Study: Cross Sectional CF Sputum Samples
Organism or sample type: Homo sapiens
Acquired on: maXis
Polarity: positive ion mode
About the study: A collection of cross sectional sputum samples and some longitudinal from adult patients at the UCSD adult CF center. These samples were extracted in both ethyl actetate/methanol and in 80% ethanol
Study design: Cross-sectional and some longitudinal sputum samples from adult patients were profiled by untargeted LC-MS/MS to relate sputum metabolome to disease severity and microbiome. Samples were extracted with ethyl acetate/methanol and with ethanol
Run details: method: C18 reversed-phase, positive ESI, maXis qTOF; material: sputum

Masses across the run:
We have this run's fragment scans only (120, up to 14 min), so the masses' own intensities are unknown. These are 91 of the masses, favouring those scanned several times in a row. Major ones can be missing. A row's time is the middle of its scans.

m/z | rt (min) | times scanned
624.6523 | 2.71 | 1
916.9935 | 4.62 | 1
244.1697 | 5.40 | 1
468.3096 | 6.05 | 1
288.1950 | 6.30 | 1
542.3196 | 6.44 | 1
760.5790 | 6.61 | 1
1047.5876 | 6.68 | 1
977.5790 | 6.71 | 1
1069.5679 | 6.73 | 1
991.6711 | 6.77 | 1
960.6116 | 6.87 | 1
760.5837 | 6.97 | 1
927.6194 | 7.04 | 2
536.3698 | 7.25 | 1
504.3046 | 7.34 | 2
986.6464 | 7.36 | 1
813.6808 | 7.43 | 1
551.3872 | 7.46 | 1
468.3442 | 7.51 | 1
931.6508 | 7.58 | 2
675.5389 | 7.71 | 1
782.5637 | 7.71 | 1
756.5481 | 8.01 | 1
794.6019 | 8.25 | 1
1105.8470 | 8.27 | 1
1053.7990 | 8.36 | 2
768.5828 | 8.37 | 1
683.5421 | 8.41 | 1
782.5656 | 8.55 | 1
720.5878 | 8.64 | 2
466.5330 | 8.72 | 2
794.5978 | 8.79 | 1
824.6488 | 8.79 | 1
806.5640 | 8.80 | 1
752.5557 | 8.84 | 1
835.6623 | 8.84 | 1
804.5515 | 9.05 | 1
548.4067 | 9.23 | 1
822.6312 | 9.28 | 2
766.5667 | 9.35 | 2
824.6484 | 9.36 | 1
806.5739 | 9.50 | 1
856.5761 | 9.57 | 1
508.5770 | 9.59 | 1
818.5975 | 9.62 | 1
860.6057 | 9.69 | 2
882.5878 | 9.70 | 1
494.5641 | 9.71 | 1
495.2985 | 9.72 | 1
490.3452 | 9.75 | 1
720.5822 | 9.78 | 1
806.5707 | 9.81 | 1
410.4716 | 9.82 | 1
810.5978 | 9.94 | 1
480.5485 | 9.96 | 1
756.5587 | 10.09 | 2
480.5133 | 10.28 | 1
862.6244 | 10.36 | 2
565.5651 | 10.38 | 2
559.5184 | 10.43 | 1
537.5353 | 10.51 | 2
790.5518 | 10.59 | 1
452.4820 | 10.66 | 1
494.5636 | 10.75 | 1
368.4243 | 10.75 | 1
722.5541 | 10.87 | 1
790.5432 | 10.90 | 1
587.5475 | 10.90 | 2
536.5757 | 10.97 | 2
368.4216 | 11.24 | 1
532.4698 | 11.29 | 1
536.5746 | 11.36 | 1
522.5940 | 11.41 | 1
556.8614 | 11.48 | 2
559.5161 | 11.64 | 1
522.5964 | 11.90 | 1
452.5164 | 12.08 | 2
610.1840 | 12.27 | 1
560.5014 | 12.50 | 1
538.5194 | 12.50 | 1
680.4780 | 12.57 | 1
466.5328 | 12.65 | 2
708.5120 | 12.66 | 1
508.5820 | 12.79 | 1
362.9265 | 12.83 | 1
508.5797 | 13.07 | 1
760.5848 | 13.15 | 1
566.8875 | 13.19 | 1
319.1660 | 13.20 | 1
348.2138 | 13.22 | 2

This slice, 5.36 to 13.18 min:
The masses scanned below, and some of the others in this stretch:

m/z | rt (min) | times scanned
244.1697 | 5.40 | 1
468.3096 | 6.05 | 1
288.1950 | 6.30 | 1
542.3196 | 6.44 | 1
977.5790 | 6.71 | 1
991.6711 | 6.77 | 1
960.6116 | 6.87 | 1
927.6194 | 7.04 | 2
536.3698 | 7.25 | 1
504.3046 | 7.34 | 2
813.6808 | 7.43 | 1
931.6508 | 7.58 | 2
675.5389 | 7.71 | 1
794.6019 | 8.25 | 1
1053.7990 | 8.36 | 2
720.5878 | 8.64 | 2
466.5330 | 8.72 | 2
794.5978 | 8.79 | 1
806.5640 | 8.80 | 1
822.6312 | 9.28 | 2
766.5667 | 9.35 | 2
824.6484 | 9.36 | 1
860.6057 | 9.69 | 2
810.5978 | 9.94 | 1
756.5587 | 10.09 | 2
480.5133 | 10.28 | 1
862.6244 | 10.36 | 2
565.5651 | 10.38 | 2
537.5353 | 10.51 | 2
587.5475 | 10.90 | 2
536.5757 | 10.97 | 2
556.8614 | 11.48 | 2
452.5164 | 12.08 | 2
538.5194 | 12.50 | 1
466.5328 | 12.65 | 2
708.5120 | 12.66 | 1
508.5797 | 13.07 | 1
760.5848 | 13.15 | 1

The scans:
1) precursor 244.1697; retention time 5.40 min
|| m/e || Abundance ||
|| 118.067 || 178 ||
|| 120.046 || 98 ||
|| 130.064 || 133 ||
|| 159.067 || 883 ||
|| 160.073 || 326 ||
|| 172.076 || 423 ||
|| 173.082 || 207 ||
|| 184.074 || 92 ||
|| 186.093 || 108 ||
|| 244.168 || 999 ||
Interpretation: Ion C16H22NO+, likely [M+H]+ of C16H21NO; structure open. (p = 0.93). Likely class: Quinolines and derivatives.
Peaks: 130.064: C9H8N+; 159.067: C10H9NO+•; 172.076: C11H10NO+; 186.093: C12H12NO+; 244.168: precursor
Ranked candidates for C16H21NO [M+H]+: 2-(5-methylhexyl)-1H-quinolin-4-one, CC(C)CCCCc1cc(=O)c2ccccc2[nH]1: 19%; HHQ, CCCCCCCc1cc(=O)c2ccccc2[nH]1: 13%; not listed: 68%

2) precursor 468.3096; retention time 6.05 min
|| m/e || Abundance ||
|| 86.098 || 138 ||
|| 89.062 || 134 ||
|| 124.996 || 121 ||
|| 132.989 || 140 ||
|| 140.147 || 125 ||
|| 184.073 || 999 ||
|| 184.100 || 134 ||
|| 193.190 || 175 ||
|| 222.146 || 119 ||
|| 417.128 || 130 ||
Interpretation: Best ion formula, uncertain: C22H47NO7P+.

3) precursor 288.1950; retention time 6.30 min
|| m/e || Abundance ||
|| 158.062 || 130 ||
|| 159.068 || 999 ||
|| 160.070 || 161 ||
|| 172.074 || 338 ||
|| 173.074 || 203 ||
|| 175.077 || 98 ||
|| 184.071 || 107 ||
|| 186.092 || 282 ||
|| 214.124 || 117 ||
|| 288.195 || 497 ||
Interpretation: Ion formula C18H26NO2+; adduct and structure open. (p = 0.98). Likely class: Quinolines and derivatives.
Peaks: 159.068: C10H9NO+•; 186.092: C12H12NO+; 288.195: precursor

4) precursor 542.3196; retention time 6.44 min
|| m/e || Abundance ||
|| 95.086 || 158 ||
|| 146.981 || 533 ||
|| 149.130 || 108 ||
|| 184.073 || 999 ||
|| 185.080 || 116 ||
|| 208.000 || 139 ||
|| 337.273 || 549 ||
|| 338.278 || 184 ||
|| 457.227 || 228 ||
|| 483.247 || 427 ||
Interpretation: Best ion formula, uncertain: C26H50NNaO7P+. (p = 0.60). Likely class: Glycerophospholipids.
Peaks: 95.086: C7H11+; 146.981: C2H5NaO4P+; 483.247: C23H41NaO7P+

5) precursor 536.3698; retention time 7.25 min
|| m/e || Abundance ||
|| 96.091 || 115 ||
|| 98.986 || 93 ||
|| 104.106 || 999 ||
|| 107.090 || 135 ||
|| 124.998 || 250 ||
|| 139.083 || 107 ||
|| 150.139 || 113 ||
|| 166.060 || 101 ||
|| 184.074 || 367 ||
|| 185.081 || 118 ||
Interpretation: [M+H]+ of LPC 19:1, C27H54NO7P (rule-based lipid annotation). Double-bond position and branching are not determined.
Peaks: 104.106: C5H14NO+; 185.081: C9H13O4+

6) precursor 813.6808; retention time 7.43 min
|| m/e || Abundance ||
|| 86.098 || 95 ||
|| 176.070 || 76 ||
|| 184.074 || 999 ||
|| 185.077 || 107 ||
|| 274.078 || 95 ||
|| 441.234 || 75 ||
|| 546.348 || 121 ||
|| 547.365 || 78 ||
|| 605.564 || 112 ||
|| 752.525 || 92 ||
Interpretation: Fragments are those of a sphingomyelin. Mass fits SM 42:2;O2, C47H93N2O6P, as [M+H]+. Only the total of carbons and double bonds is known.
Peaks: 176.070: C10H10NO2+

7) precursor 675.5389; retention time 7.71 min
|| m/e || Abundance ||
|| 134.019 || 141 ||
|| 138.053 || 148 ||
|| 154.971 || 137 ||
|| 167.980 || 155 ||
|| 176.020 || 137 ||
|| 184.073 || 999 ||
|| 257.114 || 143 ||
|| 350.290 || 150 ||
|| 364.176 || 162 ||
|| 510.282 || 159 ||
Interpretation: Level 3: SM 32:1;O2 | C37H75N2O6P | [M+H]+.

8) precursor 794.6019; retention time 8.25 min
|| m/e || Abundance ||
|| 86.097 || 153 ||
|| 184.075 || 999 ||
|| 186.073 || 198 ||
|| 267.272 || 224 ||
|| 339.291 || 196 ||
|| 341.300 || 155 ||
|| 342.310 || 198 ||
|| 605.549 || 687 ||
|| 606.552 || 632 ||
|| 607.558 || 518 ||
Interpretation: Lipid: PC O-38:5 (C46H84NO7P, [M+H]+). Only the total of carbons and double bonds is known.
Peaks: 86.097: C5H12N+; 339.291: C21H39O3+; 605.549: C39H73O4+

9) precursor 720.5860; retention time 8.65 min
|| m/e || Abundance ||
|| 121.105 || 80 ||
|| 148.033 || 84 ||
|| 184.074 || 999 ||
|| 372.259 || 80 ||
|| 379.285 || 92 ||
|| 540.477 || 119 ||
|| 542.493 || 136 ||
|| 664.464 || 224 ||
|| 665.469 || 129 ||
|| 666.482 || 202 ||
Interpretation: Lipid: PC O-32:0 (C40H82NO7P, [M+H]+). Only the total of carbons and double bonds is known.
Peaks: 379.285: C23H39O4+

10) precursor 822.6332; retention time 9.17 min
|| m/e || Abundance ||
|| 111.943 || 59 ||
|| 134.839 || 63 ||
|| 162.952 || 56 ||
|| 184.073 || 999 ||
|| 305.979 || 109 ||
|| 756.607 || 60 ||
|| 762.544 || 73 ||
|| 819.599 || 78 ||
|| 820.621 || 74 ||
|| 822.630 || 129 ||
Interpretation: Lipid: PC O-40:5 (C48H88NO7P, [M+H]+).
Peaks: 756.607: C47H83NO4P+; 822.630: precursor

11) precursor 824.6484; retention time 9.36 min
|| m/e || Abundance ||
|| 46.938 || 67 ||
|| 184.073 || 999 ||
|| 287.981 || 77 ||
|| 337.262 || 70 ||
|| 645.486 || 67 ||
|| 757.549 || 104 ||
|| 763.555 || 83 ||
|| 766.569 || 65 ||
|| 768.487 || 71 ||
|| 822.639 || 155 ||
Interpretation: Lipid: PC O-40:4 (C48H90NO7P, [M+H]+). Sum composition; the individual chains are not resolved.
Peaks: 645.486: C36H70O7P+; 766.569: C44H81NO7P+

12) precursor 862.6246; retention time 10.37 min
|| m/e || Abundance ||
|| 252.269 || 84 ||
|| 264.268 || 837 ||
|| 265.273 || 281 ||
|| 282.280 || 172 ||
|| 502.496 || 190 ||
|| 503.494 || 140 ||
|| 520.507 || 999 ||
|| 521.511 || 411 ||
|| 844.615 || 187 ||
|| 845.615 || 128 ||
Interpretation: Lipid Hex2Cer 18:1;O2/16:0 (C46H87NO13, [M+H]+), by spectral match. Compound class: dihexosylceramide.
Peaks: 252.269: C17H34N+; 264.268: C18H34N+; 282.280: C18H36NO+; 502.496: C34H64NO+; 520.507: C34H66NO2+; 844.615: C46H86NO12+

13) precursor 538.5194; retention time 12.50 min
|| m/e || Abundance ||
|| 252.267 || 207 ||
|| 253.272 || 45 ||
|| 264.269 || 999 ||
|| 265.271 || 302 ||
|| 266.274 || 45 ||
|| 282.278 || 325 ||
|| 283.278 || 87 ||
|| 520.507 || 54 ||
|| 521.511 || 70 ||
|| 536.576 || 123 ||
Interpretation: [M+H]+ of Cer 18:1;O2/16:0, C34H67NO3 (rule-based lipid annotation).
Peaks: 252.267: C17H34N+; 264.269: C18H34N+; 282.278: C18H36NO+; 520.507: C34H66NO2+

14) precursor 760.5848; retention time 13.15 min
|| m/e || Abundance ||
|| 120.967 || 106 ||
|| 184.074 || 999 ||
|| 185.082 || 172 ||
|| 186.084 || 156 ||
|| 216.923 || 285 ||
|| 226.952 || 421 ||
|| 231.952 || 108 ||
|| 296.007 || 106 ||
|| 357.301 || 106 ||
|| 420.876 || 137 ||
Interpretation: Lipid: PC 34:1 (C42H82NO8P, [M+H]+). Only the total of carbons and double bonds is known.
Peaks: 185.082: C9H13O4+; 357.301: C21H41O4+

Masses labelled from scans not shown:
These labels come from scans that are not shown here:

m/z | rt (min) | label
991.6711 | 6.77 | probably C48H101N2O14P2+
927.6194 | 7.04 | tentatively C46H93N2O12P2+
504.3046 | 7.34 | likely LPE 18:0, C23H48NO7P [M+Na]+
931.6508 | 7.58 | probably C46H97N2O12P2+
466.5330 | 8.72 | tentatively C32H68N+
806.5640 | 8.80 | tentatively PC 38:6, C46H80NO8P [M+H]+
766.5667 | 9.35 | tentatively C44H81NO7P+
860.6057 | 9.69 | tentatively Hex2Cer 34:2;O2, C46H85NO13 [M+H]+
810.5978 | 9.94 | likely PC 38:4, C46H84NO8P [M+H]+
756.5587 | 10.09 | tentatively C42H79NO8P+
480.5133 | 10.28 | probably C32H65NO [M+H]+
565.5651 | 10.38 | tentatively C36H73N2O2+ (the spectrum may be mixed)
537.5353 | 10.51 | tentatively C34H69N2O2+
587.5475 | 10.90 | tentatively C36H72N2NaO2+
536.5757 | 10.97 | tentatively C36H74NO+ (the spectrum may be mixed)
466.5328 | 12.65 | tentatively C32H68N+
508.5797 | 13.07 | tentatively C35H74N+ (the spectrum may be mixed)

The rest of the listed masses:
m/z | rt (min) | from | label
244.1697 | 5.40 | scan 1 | probably C16H21NO [M+H]+
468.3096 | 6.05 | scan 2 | tentatively C22H47NO7P+
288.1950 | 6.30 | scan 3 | C18H26NO2+
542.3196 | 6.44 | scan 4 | tentatively C26H50NNaO7P+
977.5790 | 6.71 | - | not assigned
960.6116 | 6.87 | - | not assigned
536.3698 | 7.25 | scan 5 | LPC 19:1, C27H54NO7P [M+H]+
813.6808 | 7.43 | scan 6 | SM 42:2;O2, C47H93N2O6P [M+H]+
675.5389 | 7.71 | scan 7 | SM 32:1;O2, C37H75N2O6P [M+H]+
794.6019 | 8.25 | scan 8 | PC O-38:5, C46H84NO7P [M+H]+
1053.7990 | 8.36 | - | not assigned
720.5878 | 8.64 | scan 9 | PC O-32:0, C40H82NO7P [M+H]+
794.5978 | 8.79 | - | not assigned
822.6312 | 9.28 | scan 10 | PC O-40:5, C48H88NO7P [M+H]+
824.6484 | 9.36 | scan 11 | PC O-40:4, C48H90NO7P [M+H]+
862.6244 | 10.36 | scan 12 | putatively Hex2Cer 18:1;O2/16:0, C46H87NO13 [M+H]+
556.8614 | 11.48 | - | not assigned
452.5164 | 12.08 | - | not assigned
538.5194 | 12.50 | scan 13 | Cer 18:1;O2/16:0, C34H67NO3 [M+H]+
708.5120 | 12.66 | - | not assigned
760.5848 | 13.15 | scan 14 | PC 34:1, C42H82NO8P [M+H]+